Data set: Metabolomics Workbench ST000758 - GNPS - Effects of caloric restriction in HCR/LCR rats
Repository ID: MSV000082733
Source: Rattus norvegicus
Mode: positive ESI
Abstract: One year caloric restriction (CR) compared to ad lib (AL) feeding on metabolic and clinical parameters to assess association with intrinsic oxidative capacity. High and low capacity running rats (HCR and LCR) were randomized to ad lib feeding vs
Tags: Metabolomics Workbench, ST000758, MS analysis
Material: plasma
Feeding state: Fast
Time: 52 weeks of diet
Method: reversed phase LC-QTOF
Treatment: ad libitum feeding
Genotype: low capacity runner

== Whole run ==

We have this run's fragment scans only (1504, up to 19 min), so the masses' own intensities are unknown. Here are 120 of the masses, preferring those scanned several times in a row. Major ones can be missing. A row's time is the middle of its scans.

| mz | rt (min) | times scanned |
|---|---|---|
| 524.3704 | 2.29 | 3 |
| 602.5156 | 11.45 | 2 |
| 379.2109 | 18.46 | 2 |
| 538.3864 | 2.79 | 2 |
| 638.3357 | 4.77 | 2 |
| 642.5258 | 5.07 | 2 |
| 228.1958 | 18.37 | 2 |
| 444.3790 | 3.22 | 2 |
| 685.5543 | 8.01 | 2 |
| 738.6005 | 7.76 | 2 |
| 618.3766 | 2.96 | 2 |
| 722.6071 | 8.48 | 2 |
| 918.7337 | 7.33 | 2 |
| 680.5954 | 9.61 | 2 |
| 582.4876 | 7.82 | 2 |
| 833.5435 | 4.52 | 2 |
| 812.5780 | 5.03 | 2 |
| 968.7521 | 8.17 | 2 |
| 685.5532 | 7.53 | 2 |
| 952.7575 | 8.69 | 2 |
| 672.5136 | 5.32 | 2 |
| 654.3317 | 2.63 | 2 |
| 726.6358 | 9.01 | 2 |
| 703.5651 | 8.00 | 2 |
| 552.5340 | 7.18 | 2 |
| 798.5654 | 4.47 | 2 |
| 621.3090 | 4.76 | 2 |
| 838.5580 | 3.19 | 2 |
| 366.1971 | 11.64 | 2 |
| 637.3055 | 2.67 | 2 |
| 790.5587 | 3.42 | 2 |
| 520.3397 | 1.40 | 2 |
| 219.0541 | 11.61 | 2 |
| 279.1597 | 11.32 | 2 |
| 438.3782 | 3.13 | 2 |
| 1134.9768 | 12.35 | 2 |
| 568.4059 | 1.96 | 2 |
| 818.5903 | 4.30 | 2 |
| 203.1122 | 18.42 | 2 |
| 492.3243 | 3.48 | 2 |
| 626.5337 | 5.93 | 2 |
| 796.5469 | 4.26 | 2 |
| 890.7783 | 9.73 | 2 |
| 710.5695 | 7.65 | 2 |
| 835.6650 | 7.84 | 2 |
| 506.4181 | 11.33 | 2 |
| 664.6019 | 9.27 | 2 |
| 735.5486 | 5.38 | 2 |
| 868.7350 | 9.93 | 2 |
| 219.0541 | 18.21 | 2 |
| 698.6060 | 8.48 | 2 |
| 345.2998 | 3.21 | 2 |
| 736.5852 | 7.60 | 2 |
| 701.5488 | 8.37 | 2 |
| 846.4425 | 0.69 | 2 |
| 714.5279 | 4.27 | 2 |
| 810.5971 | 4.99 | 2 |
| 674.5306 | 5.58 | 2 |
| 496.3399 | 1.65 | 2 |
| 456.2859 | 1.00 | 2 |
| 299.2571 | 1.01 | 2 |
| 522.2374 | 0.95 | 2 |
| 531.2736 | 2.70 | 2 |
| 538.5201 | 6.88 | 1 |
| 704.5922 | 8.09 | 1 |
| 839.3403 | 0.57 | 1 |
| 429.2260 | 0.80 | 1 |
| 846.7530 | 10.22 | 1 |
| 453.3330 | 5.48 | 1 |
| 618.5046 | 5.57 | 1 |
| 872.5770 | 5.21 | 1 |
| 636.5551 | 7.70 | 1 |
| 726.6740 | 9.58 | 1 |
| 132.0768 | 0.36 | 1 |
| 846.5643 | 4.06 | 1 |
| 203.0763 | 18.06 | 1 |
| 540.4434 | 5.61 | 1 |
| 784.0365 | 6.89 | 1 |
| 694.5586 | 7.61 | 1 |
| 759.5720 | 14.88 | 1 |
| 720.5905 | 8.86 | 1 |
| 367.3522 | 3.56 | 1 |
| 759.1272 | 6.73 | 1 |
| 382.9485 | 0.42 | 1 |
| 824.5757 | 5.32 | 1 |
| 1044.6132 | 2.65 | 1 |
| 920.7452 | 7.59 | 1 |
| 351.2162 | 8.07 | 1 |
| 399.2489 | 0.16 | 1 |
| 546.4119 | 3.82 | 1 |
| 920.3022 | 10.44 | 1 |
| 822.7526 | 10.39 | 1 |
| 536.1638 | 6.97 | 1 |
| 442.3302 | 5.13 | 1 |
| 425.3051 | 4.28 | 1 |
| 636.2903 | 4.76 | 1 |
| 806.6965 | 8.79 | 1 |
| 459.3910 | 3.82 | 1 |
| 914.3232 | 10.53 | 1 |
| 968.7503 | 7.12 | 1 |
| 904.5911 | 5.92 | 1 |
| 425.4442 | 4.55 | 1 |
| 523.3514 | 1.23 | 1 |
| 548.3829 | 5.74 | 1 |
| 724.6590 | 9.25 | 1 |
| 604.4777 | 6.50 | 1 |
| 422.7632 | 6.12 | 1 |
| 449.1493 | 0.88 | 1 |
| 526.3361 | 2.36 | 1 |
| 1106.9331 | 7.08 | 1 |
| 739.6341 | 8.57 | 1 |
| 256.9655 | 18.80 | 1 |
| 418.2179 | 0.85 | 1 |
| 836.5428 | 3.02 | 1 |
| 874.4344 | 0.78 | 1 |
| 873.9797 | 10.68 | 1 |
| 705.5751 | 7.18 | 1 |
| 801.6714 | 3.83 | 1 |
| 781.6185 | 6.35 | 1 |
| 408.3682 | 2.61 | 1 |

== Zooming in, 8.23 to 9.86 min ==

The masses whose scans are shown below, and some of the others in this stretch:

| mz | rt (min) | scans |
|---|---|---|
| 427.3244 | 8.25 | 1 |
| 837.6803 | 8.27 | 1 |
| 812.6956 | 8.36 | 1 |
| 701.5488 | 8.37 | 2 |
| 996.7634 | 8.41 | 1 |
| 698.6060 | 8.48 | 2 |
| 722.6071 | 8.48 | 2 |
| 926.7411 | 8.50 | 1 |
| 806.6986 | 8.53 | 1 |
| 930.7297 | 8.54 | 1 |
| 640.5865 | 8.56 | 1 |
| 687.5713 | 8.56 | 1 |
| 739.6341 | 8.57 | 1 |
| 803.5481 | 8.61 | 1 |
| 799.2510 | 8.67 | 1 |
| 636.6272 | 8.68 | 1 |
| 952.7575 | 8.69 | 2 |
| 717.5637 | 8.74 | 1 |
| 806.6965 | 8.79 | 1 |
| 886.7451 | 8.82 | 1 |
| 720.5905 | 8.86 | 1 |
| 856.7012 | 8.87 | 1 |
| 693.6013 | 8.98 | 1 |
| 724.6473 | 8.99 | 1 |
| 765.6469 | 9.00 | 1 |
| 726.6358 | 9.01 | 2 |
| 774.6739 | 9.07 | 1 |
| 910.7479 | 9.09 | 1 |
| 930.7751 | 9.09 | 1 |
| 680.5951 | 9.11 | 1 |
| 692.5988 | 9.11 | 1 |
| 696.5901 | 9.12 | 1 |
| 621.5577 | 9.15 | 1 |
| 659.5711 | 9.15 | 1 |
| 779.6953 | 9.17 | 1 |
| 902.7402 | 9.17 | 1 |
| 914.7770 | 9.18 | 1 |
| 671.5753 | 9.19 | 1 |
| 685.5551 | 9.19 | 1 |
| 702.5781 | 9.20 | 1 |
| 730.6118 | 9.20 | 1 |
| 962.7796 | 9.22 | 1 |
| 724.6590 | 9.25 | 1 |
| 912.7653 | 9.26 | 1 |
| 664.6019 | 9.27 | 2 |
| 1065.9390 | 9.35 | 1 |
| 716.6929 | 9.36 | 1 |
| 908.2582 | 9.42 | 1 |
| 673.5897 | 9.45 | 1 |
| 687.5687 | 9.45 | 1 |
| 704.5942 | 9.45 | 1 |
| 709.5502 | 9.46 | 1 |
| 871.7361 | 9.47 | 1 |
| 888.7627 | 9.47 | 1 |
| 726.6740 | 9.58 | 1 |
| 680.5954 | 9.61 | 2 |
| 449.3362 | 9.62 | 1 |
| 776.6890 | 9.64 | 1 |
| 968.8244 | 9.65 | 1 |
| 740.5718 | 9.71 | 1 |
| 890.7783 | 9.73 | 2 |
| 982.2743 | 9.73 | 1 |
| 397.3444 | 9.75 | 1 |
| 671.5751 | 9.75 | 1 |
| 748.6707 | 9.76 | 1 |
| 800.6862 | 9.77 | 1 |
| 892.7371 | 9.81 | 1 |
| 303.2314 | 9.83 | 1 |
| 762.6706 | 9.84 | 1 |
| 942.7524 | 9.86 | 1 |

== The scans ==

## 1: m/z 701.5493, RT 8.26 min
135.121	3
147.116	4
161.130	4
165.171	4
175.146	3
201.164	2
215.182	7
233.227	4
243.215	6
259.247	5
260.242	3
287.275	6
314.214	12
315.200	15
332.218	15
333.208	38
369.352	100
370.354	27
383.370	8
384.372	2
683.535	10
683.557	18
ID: Ion formula probably C47H73O4+. This ion alone may not settle the call. (p = 0.74).
Fragment ions: 147.116 = C11H15+; 233.227 = C17H29+; 287.275 = C21H35+; 333.208 = C20H29O4+; 369.352 = C27H45+; 383.370 = C28H47+

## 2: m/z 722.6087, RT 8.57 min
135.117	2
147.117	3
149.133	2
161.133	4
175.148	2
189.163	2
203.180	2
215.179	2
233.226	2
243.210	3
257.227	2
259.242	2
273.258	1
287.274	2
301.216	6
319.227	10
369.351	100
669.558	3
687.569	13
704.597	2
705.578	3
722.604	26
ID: The ion is C47H80NO4+.

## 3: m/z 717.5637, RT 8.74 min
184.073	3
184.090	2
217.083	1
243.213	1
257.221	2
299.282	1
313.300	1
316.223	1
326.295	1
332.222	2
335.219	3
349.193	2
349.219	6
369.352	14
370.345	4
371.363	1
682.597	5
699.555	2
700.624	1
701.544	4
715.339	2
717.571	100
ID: Neutral losses: H2O to 699.555.

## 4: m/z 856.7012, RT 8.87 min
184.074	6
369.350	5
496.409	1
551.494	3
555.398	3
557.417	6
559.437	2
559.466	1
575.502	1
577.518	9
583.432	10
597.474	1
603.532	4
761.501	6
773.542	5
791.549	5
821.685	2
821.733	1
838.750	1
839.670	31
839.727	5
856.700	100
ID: Ion formula probably C53H94NO7+.

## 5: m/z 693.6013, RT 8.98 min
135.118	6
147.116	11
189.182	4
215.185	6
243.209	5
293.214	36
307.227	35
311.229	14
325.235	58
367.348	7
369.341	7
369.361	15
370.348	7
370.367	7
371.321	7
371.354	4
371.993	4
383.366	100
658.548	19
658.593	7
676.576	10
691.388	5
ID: Neutral losses: NH3 to 676.576. Fragments with one fitting formula: 135.118 C10H15+.

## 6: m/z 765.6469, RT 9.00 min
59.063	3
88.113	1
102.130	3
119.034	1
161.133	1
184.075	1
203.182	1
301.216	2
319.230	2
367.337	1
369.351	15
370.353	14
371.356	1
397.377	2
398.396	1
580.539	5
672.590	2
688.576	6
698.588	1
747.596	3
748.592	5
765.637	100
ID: Ion formula probably C49H85N2O4+. This ion alone may not settle the call.

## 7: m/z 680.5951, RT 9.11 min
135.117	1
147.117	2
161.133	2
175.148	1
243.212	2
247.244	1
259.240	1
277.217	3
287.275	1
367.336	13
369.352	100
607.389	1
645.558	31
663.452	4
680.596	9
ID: Ion C45H78NO3+, likely [M+NH4]+ of C45H74O3; structure open. (p = 0.99). Class: Steroids and steroid derivatives.
Fragment ions: 367.336 = C27H43+; 369.352 = C27H45+; 680.596 = C45H78NO3+ (precursor)

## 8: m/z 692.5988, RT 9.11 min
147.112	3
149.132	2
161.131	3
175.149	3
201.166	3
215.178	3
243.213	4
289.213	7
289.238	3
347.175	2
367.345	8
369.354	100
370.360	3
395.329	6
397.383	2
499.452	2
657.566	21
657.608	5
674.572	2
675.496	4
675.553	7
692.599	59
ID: A weak lead: CE 19:4;O, C46H74O3, [M+NH4]+. (p = 0.85).
Fragment ions: 369.354 = C27H45+; 692.599 = C46H78NO3+ (precursor)

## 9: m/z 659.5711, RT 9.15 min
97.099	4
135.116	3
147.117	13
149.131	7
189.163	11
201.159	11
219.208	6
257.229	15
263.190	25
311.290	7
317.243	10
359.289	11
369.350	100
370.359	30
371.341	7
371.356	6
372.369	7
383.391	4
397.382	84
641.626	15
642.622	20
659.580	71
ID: Fragments with one fitting formula: 147.117 C11H15+. Formula candidates: C41H75N2O4+ 0.38.

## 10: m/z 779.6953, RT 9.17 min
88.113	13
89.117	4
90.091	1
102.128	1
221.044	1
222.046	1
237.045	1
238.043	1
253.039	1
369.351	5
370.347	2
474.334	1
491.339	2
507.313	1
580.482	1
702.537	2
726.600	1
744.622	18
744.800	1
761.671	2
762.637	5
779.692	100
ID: Fragments with one fitting formula: 102.128 C6H16N+, 88.113 C5H14N+.

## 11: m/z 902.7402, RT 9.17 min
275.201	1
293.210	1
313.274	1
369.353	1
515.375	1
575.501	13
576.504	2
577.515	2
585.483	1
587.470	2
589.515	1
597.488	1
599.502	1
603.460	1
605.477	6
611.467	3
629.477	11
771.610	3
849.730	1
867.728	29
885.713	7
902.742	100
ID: The ion is C55H100NO8+. This scan alone may not settle the call.

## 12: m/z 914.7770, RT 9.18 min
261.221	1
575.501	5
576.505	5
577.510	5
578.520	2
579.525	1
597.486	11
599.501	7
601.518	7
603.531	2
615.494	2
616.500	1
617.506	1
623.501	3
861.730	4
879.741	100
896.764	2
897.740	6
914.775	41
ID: The ion is C57H104NO7+. This scan alone may not settle the call.

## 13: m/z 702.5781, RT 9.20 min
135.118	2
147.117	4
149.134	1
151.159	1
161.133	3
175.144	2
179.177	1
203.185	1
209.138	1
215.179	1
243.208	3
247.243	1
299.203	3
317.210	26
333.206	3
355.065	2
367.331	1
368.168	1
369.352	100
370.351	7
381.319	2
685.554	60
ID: A weak lead: CE 20:6;O, C47H72O3, [M+NH4]+. (p = 0.59).
Fragment ions: 369.352 = C27H45+; 685.554 = C47H73O3+

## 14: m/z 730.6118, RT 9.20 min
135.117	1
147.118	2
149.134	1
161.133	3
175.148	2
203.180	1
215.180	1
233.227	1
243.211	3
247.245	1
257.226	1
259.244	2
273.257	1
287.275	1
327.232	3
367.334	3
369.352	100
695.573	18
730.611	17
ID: Probably CE 22:6;O, C49H76O3, as [M+NH4]+. (p = 0.85).
Fragment ions: 369.352 = C27H45+; 730.611 = C49H80NO3+ (precursor)

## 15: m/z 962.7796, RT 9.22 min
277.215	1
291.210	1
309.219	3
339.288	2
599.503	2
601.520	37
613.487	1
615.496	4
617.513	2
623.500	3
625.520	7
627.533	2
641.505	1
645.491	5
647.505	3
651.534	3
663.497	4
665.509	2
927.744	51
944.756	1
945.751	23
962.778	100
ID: Ion formula probably C59H105NNaO7+. This ion alone may not settle the call. (p = 0.54).
Fragment ions: 309.219 = C20H30NaO+; 339.288 = C19H40NaO3+; 615.496 = C37H68NaO5+; 623.500 = C39H68NaO4+; 647.505 = C41H68NaO4+; 663.497 = C41H68NaO5+; 945.751 = C59H102NaO7+; 962.778 = C59H105NNaO7+ (precursor)

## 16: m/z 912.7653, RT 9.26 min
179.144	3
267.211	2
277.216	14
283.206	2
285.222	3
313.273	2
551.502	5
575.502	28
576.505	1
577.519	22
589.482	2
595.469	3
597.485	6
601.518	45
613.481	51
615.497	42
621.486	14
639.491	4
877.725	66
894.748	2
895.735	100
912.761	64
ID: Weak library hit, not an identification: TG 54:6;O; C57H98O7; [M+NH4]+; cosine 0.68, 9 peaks.

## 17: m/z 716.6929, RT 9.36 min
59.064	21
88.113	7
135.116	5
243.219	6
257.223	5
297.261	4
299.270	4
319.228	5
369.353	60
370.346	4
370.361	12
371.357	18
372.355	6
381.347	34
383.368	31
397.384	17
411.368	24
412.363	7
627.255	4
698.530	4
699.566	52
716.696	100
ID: Fragments with one fitting formula: 88.113 C5H14N+.

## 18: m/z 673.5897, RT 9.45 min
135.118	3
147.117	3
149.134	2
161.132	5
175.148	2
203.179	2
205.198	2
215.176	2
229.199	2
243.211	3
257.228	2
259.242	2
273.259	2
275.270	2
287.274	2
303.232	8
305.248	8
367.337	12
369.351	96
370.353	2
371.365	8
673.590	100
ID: Probably CE 20:4, C47H76O2, as [M+H]+. This scan alone may not settle the call. (p = 0.85).
Fragment ions: 161.132 = C12H17+; 303.232 = C20H31O2+; 305.248 = C20H33O2+; 367.337 = C27H43+; 369.351 = C27H45+; 673.590 = C47H77O2+ (precursor)

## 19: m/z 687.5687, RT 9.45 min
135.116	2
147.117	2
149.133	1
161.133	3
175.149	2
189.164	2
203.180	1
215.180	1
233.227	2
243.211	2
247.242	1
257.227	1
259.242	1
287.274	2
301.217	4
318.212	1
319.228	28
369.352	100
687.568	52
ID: Formula candidates: C47H75O3+ 0.61. The first would be C47H74O3 as [M+H]+. Assuming C47H75O3+: assigned ions: 369.352 C27H45+, 319.228 C20H31O3+, 301.217 C20H29O2+.

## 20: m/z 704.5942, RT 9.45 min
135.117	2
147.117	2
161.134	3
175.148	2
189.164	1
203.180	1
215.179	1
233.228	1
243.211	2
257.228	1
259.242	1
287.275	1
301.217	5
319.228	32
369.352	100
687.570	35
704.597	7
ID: Probably CE 20:5;O, C47H74O3, as [M+NH4]+. (p = 0.88).
Fragment ions: 301.217 = C20H29O2+; 319.228 = C20H31O3+; 369.352 = C27H45+; 687.570 = C47H75O3+; 704.597 = C47H78NO3+ (precursor)

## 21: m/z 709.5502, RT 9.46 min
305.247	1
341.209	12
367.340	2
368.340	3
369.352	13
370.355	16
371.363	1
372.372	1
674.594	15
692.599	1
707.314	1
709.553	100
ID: Appears at about the same time as scan 20, and the two masses fit one molecule, C47H74O3, as [M+NH4]+ there and [M+Na]+ here. That would make the ion C47H74NaO3+.

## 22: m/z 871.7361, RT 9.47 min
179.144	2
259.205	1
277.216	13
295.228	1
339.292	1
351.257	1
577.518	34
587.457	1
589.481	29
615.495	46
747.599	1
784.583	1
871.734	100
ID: Ion formula probably C53H100NaO7+.
Fragment ions: 179.144 = C12H19O+; 589.481 = C35H66NaO5+; 615.495 = C37H68NaO5+; 871.734 = C53H100NaO7+ (precursor)

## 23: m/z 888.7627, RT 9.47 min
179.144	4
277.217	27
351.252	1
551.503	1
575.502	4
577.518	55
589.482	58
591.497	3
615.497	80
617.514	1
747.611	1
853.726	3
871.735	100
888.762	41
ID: The ion is C55H102NO7+. (p = 1.00).
Fragment ions: 277.217 = C18H29O2+; 577.518 = C37H69O4+; 589.482 = C37H65O5+; 615.497 = C39H67O5+; 888.762 = C55H102NO7+ (precursor)

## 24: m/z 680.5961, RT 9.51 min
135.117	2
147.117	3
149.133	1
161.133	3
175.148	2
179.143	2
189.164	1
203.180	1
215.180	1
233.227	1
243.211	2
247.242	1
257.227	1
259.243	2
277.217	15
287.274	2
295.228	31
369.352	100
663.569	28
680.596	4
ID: Ion C45H78NO3+, likely [M+NH4]+ of C45H74O3; structure open. (p = 1.00). Class: Steroids and steroid derivatives.
Possible structures for C45H74O3 [M+NH4]+ (probability): CCCCCc1oc(CCCCCCC(=O)OC2CCC3(C)C(=CCC4C3CCC3(C)C(C(C)CCCC(C)C)CCC43)C2)c(C)c1C 0.14; CCCc1oc(CCCCCCCCC(=O)OC2CCC3(C)C(=CCC4C3CCC3(C)C(C(C)CCCC(C)C)CCC43)C2)c(C)c1C 0.10; none of these 0.76
Fragment ions: 277.217 = C18H29O2+; 295.228 = C18H31O3+; 369.352 = C27H45+; 680.596 = C45H78NO3+ (precursor)

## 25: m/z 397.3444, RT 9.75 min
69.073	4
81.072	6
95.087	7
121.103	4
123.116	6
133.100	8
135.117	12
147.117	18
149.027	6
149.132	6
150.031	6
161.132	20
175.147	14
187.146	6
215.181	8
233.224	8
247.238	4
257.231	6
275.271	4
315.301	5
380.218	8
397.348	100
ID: Ion formula probably C28H45O+.

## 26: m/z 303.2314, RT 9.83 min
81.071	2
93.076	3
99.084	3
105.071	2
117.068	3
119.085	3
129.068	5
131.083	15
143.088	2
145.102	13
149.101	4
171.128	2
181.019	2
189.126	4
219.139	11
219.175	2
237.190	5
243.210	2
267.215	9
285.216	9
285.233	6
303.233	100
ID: The ion is C20H31O2+.

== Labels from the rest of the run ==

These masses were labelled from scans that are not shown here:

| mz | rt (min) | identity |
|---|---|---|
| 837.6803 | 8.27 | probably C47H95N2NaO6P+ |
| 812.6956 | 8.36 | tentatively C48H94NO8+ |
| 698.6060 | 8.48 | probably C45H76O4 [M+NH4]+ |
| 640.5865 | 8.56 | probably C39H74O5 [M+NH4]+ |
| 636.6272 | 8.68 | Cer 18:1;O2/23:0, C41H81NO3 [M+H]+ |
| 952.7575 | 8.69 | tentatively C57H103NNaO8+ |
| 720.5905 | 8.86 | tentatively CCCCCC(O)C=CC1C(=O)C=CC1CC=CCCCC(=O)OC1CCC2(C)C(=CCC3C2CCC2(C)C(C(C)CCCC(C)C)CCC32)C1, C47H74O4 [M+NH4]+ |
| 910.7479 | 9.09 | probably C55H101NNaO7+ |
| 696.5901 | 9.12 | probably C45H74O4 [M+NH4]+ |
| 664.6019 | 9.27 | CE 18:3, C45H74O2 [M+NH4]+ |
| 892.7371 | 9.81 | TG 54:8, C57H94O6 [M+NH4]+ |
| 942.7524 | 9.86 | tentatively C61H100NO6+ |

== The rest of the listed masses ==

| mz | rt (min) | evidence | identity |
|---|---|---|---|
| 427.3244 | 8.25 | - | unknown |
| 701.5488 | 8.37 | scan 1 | tentatively C47H73O4+ |
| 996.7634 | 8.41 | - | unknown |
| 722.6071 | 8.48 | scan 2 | probably C47H80NO4+ |
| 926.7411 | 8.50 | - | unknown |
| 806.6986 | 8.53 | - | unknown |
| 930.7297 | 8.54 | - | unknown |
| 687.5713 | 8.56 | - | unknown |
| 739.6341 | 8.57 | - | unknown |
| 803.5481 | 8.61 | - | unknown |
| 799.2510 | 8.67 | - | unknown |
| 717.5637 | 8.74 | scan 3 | unknown |
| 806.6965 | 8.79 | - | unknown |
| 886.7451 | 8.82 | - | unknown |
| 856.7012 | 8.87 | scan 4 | tentatively C53H94NO7+ |
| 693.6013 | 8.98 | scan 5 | unknown |
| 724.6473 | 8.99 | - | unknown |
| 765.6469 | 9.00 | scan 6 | tentatively C49H85N2O4+ |
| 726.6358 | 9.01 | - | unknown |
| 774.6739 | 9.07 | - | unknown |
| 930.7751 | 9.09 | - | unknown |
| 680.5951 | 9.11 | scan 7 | probably C45H74O3 [M+NH4]+ |
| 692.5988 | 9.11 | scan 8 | tentatively CE 19:4;O, C46H74O3 [M+NH4]+ |
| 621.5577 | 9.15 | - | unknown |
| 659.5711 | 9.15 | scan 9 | unknown |
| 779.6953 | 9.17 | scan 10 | unknown |
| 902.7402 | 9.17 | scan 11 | probably C55H100NO8+ |
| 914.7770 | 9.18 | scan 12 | probably C57H104NO7+ |
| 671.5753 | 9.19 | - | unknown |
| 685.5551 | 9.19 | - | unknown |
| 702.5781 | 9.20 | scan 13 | tentatively CE 20:6;O, C47H72O3 [M+NH4]+ |
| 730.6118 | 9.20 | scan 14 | likely CE 22:6;O, C49H76O3 [M+NH4]+ |
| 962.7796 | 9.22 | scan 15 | tentatively C59H105NNaO7+ |
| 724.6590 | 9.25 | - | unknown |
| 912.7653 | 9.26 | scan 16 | unknown |
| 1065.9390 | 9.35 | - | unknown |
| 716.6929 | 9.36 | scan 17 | unknown |
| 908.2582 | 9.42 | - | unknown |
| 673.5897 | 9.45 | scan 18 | likely CE 20:4, C47H76O2 [M+H]+ |
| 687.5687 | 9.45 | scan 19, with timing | probably [M+H]+ of the molecule that gives 704.5942 (likely CE 20:5;O) |
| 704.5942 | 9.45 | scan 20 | likely CE 20:5;O, C47H74O3 [M+NH4]+ |
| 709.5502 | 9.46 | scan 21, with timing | probably [M+Na]+ of the molecule that gives 704.5942 (likely CE 20:5;O) |
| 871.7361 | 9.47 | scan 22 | tentatively C53H100NaO7+ |
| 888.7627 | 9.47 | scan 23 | C55H102NO7+ |
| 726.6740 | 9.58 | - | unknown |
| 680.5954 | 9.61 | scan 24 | probably C45H74O3 [M+NH4]+ |
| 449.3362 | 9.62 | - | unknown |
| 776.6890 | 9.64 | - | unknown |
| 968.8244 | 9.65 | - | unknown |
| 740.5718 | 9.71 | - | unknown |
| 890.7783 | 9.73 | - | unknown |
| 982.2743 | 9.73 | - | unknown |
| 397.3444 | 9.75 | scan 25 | tentatively C28H45O+ |
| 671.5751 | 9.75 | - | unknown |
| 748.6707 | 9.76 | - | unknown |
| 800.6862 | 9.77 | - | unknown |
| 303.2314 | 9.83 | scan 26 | probably C20H31O2+ |
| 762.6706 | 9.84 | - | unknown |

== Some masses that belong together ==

- At 9.45 min, 3 masses probably come from one molecule, likely CE 20:5;O (C47H74O3): 704.5942 [M+NH4]+, 687.5687 [M+H]+ and 709.5502 [M+Na]+.